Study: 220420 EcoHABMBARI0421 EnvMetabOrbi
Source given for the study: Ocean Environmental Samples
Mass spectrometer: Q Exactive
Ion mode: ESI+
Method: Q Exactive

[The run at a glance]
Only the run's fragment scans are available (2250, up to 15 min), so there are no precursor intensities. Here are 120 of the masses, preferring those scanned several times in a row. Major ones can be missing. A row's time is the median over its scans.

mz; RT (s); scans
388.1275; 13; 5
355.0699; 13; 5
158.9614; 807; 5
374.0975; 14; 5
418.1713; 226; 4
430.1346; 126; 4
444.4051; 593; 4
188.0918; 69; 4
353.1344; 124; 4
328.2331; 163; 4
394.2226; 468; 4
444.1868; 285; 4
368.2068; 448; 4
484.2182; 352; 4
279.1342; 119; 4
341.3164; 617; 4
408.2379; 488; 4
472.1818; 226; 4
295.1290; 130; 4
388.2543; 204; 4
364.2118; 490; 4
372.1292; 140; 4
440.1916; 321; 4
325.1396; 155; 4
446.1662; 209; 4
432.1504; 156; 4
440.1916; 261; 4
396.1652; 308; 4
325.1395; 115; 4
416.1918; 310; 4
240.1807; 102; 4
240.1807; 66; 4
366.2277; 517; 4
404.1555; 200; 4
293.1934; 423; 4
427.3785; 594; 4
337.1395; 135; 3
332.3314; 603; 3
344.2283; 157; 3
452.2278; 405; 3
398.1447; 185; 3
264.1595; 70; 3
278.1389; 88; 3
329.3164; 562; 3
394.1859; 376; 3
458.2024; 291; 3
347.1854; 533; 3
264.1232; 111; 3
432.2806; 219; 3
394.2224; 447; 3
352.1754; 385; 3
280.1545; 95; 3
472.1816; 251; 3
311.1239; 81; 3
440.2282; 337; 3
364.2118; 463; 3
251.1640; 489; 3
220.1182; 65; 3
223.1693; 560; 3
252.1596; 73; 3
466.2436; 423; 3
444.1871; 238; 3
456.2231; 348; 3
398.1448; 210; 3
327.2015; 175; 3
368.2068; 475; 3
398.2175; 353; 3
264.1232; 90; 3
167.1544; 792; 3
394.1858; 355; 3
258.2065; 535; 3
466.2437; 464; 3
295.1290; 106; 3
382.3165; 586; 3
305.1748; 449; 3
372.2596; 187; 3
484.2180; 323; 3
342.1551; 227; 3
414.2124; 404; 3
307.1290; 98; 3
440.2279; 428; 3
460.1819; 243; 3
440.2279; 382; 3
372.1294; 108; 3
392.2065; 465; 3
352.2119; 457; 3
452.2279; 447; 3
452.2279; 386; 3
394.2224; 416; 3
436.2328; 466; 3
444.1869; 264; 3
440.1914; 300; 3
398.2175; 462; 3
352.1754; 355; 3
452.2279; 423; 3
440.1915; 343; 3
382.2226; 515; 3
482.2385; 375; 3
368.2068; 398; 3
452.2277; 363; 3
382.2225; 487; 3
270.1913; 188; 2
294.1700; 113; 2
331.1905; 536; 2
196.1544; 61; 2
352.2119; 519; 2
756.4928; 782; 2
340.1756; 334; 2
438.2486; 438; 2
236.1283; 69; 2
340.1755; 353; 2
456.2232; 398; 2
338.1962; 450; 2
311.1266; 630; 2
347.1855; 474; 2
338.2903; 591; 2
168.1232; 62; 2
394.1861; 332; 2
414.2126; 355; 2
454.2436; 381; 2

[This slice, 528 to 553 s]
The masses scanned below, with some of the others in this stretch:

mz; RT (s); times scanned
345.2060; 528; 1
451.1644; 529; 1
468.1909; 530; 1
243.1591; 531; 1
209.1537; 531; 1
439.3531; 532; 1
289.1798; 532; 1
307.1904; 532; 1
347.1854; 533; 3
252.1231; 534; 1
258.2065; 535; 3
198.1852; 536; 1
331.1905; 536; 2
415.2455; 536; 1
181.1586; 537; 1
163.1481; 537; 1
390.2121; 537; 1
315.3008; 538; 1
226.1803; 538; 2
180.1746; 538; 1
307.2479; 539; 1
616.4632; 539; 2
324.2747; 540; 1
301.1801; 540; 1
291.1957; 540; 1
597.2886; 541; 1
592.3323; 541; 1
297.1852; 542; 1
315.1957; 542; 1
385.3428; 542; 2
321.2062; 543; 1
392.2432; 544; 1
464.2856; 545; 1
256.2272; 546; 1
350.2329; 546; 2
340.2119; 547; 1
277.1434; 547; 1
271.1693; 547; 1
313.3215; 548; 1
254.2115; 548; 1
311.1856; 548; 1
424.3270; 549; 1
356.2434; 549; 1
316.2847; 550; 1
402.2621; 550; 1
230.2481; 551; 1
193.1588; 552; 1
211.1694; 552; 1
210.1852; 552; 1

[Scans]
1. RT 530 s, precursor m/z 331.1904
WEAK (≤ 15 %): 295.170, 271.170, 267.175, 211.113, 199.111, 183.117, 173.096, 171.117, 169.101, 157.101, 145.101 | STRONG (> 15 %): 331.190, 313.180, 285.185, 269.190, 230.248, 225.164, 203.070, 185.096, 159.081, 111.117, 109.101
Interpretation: The ion is C20H27O4+.
Annotated peaks: 331.190 C20H27O4+ precursor; 313.180 C20H25O3+ (H2O lost); 295.170 C20H23O2+ (2 H2O lost); 285.185 C19H25O2+ (CH2O2 lost); 271.170 C18H23O2+ (C2H4O2 lost); 269.190 C19H25O+ (CH2O3 lost); 267.175 C19H23O+ (CH2O2 + H2O lost); 225.164 C17H21+; 211.113 C15H15O+; 203.070 C12H11O3+; 199.111 C14H15O+; 185.096 C13H13O+; 183.117 C14H15+; 173.096 C12H13O+; 171.117 C13H15+; 169.101 C13H13+; 159.081 C11H11O+; 157.101 C12H13+; 145.101 C11H13+; 111.117 C8H15+; 109.101 C8H13+

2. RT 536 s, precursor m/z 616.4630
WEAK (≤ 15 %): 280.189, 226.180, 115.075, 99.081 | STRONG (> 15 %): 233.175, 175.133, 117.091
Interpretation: PPG (10), CC(O)COC(C)COC(C)COC(C)COC(C)COC(C)COC(C)COC(C)COC(C)COC(C)CO or a close isomer (C30H62O11, [M+NH4]+).
Possible structures for C30H62O11 [M+NH4]+ (probability): PPG (10), CC(O)COC(C)COC(C)COC(C)COC(C)COC(C)COC(C)COC(C)COC(C)COC(C)CO: 0.48; CC(O)COC(C)COC(C)COC(C)COC(C)COCC(C)OCC(C)OCC(C)OCC(C)OCC(C)O: 0.10; not listed: 0.42
Annotated peaks: 233.175 C12H25O4+; 226.180 C13H24NO2+; 175.133 C9H19O3+; 117.091 C6H13O2+; 115.075 C6H11O2+; 99.081 C6H11O+

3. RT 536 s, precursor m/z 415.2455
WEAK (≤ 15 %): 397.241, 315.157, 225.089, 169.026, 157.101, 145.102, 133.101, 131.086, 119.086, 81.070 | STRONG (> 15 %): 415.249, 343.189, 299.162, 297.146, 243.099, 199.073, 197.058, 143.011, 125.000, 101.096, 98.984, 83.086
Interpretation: C18H39O8P, [M+H]+: CCCCOCCOP(=O)(OCCOCCCC)OCCOCCC(C)O or an isomer (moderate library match).
Annotated peaks: 415.249 C18H40O8P+ precursor; 343.189 C14H32O7P+ (C4H8O lost); 315.157 C12H28O7P+; 299.162 C12H28O6P+; 297.146 C12H26O6P+; 243.099 C8H20O6P+; 225.089 C8H18O5P+; 199.073 C6H16O5P+; 197.058 C6H14O5P+; 169.026 C4H10O5P+; 143.011 C2H8O5P+; 125.000 C2H6O4P+; 101.096 C6H13O+; 98.984 H4O4P+; 83.086 C6H11+; 81.070 C6H9+

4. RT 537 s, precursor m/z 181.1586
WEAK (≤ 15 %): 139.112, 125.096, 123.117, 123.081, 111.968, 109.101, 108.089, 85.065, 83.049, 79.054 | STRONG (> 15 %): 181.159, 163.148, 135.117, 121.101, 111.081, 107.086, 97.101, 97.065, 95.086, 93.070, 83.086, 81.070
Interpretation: The ion is C12H21O+.
Annotated peaks: 181.159 C12H21O+ precursor; 163.148 C12H19+ (H2O lost); 139.112 C9H15O+ (C3H6 lost); 135.117 C10H15+ (C2H6O lost); 125.096 C8H13O+ (C4H8 lost); 123.117 C9H15+ (C3H6O lost); 123.081 C8H11O+ (C4H10 lost); 121.101 C9H13+ (C3H8O lost); 111.081 C7H11O+ (C5H10 lost); 109.101 C8H13+ (C4H8O lost); 107.086 C8H11+ (C4H10O lost); 97.101 C7H13+ (C5H8O lost); 97.065 C6H9O+ (C6H12 lost); 95.086 C7H11+ (C5H10O lost); 93.070 C7H9+ (C5H12O lost); 85.065 C5H9O+ (C7H12 lost); 83.086 C6H11+ (C6H10O lost); 83.049 C5H7O+ (C7H14 lost); 81.070 C6H9+; 79.054 C6H7+

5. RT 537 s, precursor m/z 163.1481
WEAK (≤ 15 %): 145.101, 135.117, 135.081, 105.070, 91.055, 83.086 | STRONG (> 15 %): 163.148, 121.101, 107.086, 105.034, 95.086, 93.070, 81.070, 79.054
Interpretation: The ion is C12H19+.
Annotated peaks: 163.148 C12H19+ precursor; 135.117 C10H15+ (C2H4 lost); 121.101 C9H13+ (C3H6 lost); 107.086 C8H11+ (C4H8 lost); 105.070 C8H9+ (C4H10 lost); 95.086 C7H11+ (C5H8 lost); 93.070 C7H9+ (C5H10 lost); 91.055 C7H7+ (C5H12 lost); 83.086 C6H11+ (C6H8 lost); 81.070 C6H9+ (C6H10 lost); 79.054 C6H7+ (C6H12 lost)

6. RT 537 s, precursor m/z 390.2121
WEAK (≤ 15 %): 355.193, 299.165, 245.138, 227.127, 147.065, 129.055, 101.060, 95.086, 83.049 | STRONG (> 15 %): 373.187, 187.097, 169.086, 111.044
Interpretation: Level 4: C18H28O8 | [M+NH4]+.
Annotated peaks: 373.187 C18H29O8+ (NH3 lost); 245.138 C12H21O5+; 227.127 C12H19O4+; 187.097 C9H15O4+; 169.086 C9H13O3+; 147.065 C6H11O4+; 129.055 C6H9O3+; 111.044 C6H7O2+; 101.060 C5H9O2+; 95.086 C7H11+; 83.049 C5H7O+

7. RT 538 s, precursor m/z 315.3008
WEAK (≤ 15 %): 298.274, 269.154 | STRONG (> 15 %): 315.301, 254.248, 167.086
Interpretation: Likely formula C18H38N2O2 ([M+H]+, ion C18H39N2O2+).
Annotated peaks: 315.301 C18H39N2O2+ precursor; 298.274 C18H36NO2+ (NH3 lost); 254.248 C16H32NO+ (C2H7NO lost)

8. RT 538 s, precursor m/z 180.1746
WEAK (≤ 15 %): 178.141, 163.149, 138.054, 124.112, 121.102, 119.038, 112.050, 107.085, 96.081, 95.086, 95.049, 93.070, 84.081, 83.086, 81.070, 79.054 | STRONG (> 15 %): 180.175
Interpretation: The ion is C12H22N+. Possibly formed in the source.
Annotated peaks: 180.175 C12H22N+ precursor; 163.149 C12H19+ (NH3 lost); 124.112 C8H14N+ (C4H8 lost); 121.102 C9H13+ (C3H9N lost); 107.085 C8H11+ (C4H11N lost); 96.081 C6H10N+ (C6H12 lost); 95.086 C7H11+ (C5H11N lost); 93.070 C7H9+ (C5H13N lost); 84.081 C5H10N+ (C7H12 lost); 83.086 C6H11+ (C6H11N lost); 81.070 C6H9+ (C6H13N lost); 79.054 C6H7+

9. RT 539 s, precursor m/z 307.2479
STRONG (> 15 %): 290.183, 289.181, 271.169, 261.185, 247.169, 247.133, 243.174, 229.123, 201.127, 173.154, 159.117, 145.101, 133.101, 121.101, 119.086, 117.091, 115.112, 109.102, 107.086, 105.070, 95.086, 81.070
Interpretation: Likely formula C16H34O5 ([M+H]+, ion C16H35O5+). Class: Organooxygen compounds.
Possible structures for C16H34O5 [M+H]+ (probability): CCCCOCC(C)OCC(C)OCC(C)OCC(C)O: 0.09; 2-[2-[2-(2-butoxypropoxy)propoxy]propoxy]propan-1-ol, CCCCOC(C)COC(C)COC(C)COC(C)CO: 0.03; not listed: 0.88
Annotated peaks: 173.154 C10H21O2+; 159.117 C12H15+; 145.101 C11H13+; 133.101 C10H13+; 121.101 C9H13+; 119.086 C9H11+; 117.091 C6H13O2+; 115.112 C7H15O+; 109.102 C8H13+; 107.086 C8H11+; 105.070 C8H9+; 95.086 C7H11+; 81.070 C6H9+

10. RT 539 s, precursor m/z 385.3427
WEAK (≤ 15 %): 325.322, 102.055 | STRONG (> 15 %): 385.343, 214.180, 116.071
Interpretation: Likely formula C22H44N2O3 ([M+H]+, ion C22H45N2O3+). Class: Organonitrogen compounds.
Annotated peaks: 385.343 C22H45N2O3+ precursor; 325.322 C20H41N2O+ (C2H4O2 lost); 214.180 C12H24NO2+; 116.071 C5H10NO2+; 102.055 C4H8NO2+

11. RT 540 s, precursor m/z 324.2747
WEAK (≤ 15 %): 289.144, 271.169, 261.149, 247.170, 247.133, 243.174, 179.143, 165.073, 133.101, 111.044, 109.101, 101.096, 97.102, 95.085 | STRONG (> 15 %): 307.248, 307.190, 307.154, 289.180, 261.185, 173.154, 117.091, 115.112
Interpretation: Elutes with scan 9, and together they fit one molecule, C16H34O5, as [M+H]+ there and [M+NH4]+ here. The ion is then C16H38NO5+.
Possible structures for C16H34O5 [M+NH4]+ (probability): CCCCOCC(C)OCC(C)OCC(C)OCC(C)O: 0.09; 3-[3-[3-(3-butoxypropoxy)propoxy]propoxy]propan-1-ol, CCCCOCCCOCCCOCCCOCCCO: 0.08; not listed: 0.83
Annotated peaks: 307.248 C16H35O5+ (NH3 lost); 173.154 C10H21O2+; 133.101 C10H13+; 117.091 C6H13O2+; 115.112 C7H15O+; 111.044 C6H7O2+; 109.101 C8H13+; 101.096 C6H13O+; 97.102 C7H13+; 95.085 C7H11+

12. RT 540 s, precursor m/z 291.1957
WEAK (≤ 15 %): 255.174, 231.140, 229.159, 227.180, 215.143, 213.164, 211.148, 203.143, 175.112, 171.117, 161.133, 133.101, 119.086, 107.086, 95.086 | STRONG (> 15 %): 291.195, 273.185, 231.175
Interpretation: Likely formula C18H26O3 ([M+H]+, ion C18H27O3+).
Annotated peaks: 291.195 C18H27O3+ precursor; 273.185 C18H25O2+ (H2O lost); 255.174 C18H23O+ (2 H2O lost); 231.175 C16H23O+ (C2H4O2 lost); 229.159 C16H21O+ (C2H6O2 lost); 227.180 C17H23+ (CH2O2 + H2O lost); 215.143 C15H19O+ (C3H8O2 lost); 213.164 C16H21+ (C2H6O3 lost); 211.148 C16H19+; 203.143 C14H19O+ (C4H8O2 lost); 175.112 C12H15O+; 171.117 C13H15+; 161.133 C12H17+; 133.101 C10H13+; 119.086 C9H11+; 107.086 C8H11+; 95.086 C7H11+

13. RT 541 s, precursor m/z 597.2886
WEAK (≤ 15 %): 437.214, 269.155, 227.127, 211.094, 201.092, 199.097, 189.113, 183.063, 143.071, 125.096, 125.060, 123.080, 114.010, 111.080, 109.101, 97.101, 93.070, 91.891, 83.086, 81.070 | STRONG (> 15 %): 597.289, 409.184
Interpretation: Likely formula C28H46O12 ([M+Na]+, ion C28H46NaO12+).
Annotated peaks: 597.289 C28H46NaO12+ precursor; 437.214 C21H34NaO8+; 409.184 C19H30NaO8+; 227.127 C12H19O4+; 211.094 C9H16NaO4+; 199.097 C10H15O4+; 189.113 C9H17O4+; 183.063 C7H12NaO4+; 143.071 C7H11O3+; 125.096 C8H13O+; 125.060 C7H9O2+; 123.080 C8H11O+; 111.080 C7H11O+; 109.101 C8H13+; 97.101 C7H13+; 93.070 C7H9+; 83.086 C6H11+; 81.070 C6H9+

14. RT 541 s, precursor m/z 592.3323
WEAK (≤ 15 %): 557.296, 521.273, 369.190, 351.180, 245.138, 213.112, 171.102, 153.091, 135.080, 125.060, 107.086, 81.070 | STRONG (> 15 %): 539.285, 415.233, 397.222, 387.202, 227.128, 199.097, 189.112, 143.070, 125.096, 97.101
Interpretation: Appears at about the same time as scan 13, and together they fit one molecule, C28H46O12, as [M+Na]+ there and [M+NH4]+ here. The ion is then C28H50NO12+.
Annotated peaks: 557.296 C28H45O11+ (H2O + NH3 lost); 539.285 C28H43O10+ (2 H2O + NH3 lost); 521.273 C28H41O9+; 415.233 C21H35O8+; 397.222 C21H33O7+; 387.202 C19H31O8+; 245.138 C12H21O5+; 227.128 C12H19O4+; 213.112 C11H17O4+; 199.097 C10H15O4+; 189.112 C9H17O4+; 171.102 C9H15O3+; 153.091 C9H13O2+; 143.070 C7H11O3+; 135.080 C9H11O+; 125.096 C8H13O+; 125.060 C7H9O2+; 107.086 C8H11+; 97.101 C7H13+; 81.070 C6H9+

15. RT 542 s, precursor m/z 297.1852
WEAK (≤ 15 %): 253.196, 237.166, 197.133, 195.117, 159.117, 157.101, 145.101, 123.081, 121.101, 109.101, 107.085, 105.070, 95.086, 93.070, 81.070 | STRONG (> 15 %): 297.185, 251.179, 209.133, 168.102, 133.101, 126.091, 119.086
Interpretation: The ion is C20H25O2+.
Annotated peaks: 297.185 C20H25O2+ precursor; 253.196 C19H25+ (CO2 lost); 251.179 C19H23+ (CH2O2 lost); 209.133 C16H17+ (C4H8O2 lost); 197.133 C15H17+; 195.117 C15H15+; 159.117 C12H15+; 157.101 C12H13+; 145.101 C11H13+; 133.101 C10H13+; 123.081 C8H11O+; 121.101 C9H13+; 119.086 C9H11+; 109.101 C8H13+; 107.085 C8H11+; 105.070 C8H9+; 95.086 C7H11+; 93.070 C7H9+; 81.070 C6H9+

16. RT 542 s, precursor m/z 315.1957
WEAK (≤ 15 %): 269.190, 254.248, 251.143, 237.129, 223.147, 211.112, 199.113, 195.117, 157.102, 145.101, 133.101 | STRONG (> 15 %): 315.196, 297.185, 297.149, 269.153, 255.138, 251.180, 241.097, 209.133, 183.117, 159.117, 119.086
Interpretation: The ion is C20H27O3+.
Annotated peaks: 315.196 C20H27O3+ precursor; 297.185 C20H25O2+ (H2O lost); 269.190 C19H25O+ (CH2O2 lost); 269.153 C18H21O2+ (C2H6O lost); 255.138 C17H19O2+ (C3H8O lost); 251.180 C19H23+ (CH2O2 + H2O lost); 251.143 C18H19O+; 223.147 C17H19+ (C3H8O3 lost); 211.112 C15H15O+; 209.133 C16H17+; 199.113 C14H15O+; 195.117 C15H15+; 183.117 C14H15+; 159.117 C12H15+; 157.102 C12H13+; 145.101 C11H13+; 133.101 C10H13+; 119.086 C9H11+

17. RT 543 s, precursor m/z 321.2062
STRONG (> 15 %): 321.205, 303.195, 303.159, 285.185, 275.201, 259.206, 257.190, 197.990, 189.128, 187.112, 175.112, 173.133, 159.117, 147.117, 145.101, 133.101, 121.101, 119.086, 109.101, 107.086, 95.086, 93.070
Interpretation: Likely formula C19H28O4 ([M+H]+, ion C19H29O4+).
Annotated peaks: 321.205 C19H29O4+ precursor; 303.195 C19H27O3+ (H2O lost); 285.185 C19H25O2+ (2 H2O lost); 275.201 C18H27O2+ (CH2O2 lost); 259.206 C18H27O+ (CH2O3 lost); 257.190 C18H25O+ (CH2O2 + H2O lost); 189.128 C13H17O+; 187.112 C13H15O+; 175.112 C12H15O+; 173.133 C13H17+; 159.117 C12H15+; 147.117 C11H15+; 145.101 C11H13+; 133.101 C10H13+; 121.101 C9H13+; 119.086 C9H11+; 109.101 C8H13+; 107.086 C8H11+; 95.086 C7H11+; 93.070 C7H9+

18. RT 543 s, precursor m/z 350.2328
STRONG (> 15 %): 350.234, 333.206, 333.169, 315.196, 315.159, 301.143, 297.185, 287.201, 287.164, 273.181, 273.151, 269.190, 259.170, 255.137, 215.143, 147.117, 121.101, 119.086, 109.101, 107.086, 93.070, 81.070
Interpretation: Likely formula C20H28O4 ([M+NH4]+, ion C20H32NO4+).
Annotated peaks: 350.234 C20H32NO4+ precursor; 333.206 C20H29O4+ (NH3 lost); 315.196 C20H27O3+ (H2O + NH3 lost); 297.185 C20H25O2+ (2 H2O + NH3 lost); 287.201 C19H27O2+ (CH5NO2 lost); 287.164 C18H23O3+; 269.190 C19H25O+; 259.170 C17H23O2+ (C3H9NO2 lost); 255.137 C17H19O2+; 215.143 C15H19O+; 147.117 C11H15+; 121.101 C9H13+; 119.086 C9H11+; 109.101 C8H13+; 107.086 C8H11+; 93.070 C7H9+; 81.070 C6H9+

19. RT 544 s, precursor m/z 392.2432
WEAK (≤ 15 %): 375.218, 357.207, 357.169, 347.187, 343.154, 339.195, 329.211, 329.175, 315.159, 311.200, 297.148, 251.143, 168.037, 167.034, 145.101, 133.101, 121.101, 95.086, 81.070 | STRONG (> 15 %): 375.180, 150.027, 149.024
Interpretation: Likely formula C22H30O5 ([M+NH4]+, ion C22H34NO5+).
Annotated peaks: 357.207 C22H29O4+ (H2O + NH3 lost); 347.187 C20H27O5+ (C2H7N lost); 339.195 C22H27O3+ (2 H2O + NH3 lost); 329.211 C21H29O3+ (CH5NO2 lost); 329.175 C20H25O4+; 315.159 C19H23O4+; 311.200 C21H27O2+; 297.148 C19H21O3+; 167.034 C8H7O4+; 149.024 C8H5O3+; 145.101 C11H13+; 133.101 C10H13+; 121.101 C9H13+; 95.086 C7H11+; 81.070 C6H9+

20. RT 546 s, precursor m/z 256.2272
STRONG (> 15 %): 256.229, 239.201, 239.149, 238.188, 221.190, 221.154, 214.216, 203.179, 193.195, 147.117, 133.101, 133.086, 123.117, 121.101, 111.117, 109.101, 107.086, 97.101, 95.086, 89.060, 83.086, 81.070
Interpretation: Likely formula C15H26O2 ([M+NH4]+, ion C15H30NO2+).
Annotated peaks: 256.229 C15H30NO2+ precursor; 239.201 C15H27O2+ (NH3 lost); 221.190 C15H25O+ (H2O + NH3 lost); 214.216 C13H28NO+ (C2H2O lost); 203.179 C15H23+ (2 H2O + NH3 lost); 193.195 C14H25+ (CH5NO2 lost); 133.101 C10H13+; 123.117 C9H15+; 121.101 C9H13+; 111.117 C8H15+; 109.101 C8H13+; 107.086 C8H11+; 97.101 C7H13+; 95.086 C7H11+; 83.086 C6H11+; 81.070 C6H9+

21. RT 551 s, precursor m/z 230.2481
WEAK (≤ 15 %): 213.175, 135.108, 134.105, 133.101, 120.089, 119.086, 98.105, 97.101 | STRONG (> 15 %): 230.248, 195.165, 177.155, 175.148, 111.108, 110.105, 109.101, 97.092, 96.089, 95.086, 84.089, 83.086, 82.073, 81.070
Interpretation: The ion is C14H32NO+. Some main peaks are unassigned, so the spectrum may be mixed.

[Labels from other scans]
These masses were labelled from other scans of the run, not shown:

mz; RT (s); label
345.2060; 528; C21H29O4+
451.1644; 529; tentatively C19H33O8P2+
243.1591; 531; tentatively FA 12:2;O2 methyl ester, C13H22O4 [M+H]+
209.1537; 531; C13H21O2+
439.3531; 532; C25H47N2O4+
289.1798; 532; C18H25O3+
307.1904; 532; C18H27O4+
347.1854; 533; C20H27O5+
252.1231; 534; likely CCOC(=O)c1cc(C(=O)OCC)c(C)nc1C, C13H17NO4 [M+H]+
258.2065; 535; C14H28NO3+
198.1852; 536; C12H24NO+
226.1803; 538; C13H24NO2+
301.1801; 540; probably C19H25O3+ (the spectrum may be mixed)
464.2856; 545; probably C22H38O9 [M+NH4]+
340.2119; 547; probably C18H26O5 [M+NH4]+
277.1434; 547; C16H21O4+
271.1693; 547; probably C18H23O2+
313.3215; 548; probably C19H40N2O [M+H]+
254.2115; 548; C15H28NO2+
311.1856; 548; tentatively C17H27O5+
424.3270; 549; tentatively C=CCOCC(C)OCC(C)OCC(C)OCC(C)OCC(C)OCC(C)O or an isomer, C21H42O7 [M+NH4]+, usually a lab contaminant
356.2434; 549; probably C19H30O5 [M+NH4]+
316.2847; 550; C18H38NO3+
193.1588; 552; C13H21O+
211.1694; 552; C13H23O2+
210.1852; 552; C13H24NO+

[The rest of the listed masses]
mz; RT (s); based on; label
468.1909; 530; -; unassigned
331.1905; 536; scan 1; C20H27O4+
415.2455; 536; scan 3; tentatively CCCCOCCOP(=O)(OCCOCCCC)OCCOCCC(C)O or an isomer, C18H39O8P [M+H]+, usually a lab contaminant
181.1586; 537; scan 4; C12H21O+
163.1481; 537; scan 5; C12H19+
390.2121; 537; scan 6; probably C18H28O8 [M+NH4]+
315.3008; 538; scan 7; probably C18H38N2O2 [M+H]+
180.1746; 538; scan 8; C12H22N+
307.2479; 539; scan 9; probably C16H34O5 [M+H]+
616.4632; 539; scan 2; PPG (10) or an isomer, C30H62O11 [M+NH4]+, usually a lab contaminant
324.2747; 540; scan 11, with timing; probably [M+NH4]+ of the molecule that gives 307.2479 (C16H34O5)
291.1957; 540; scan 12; probably C18H26O3 [M+H]+
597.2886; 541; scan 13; probably C28H46O12 [M+Na]+
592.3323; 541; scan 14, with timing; probably [M+NH4]+ of the molecule that gives 597.2886 (C28H46O12)
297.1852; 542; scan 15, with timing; probably [M+H-2H2O]+ of the molecule that gives 350.2329 (C20H28O4)
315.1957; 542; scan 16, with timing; probably [M+H-H2O]+ of the molecule that gives 350.2329 (C20H28O4)
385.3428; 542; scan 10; probably C22H44N2O3 [M+H]+
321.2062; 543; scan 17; probably C19H28O4 [M+H]+
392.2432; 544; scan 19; probably C22H30O5 [M+NH4]+
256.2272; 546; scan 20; probably C15H26O2 [M+NH4]+
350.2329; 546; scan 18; probably C20H28O4 [M+NH4]+
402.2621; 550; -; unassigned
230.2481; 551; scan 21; probably C14H32NO+ (the spectrum may be mixed)

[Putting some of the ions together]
- At 539 s, 2 masses probably come from one molecule, C16H34O5: 307.2479 [M+H]+ and 324.2747 [M+NH4]+.
- At 541 s, 2 masses probably come from one molecule, C28H46O12: 597.2886 [M+Na]+ and 592.3323 [M+NH4]+.
- At 546 s, 3 masses probably come from one molecule, C20H28O4: 350.2329 [M+NH4]+, 315.1957 [M+H-H2O]+ and 297.1852 [M+H-2H2O]+.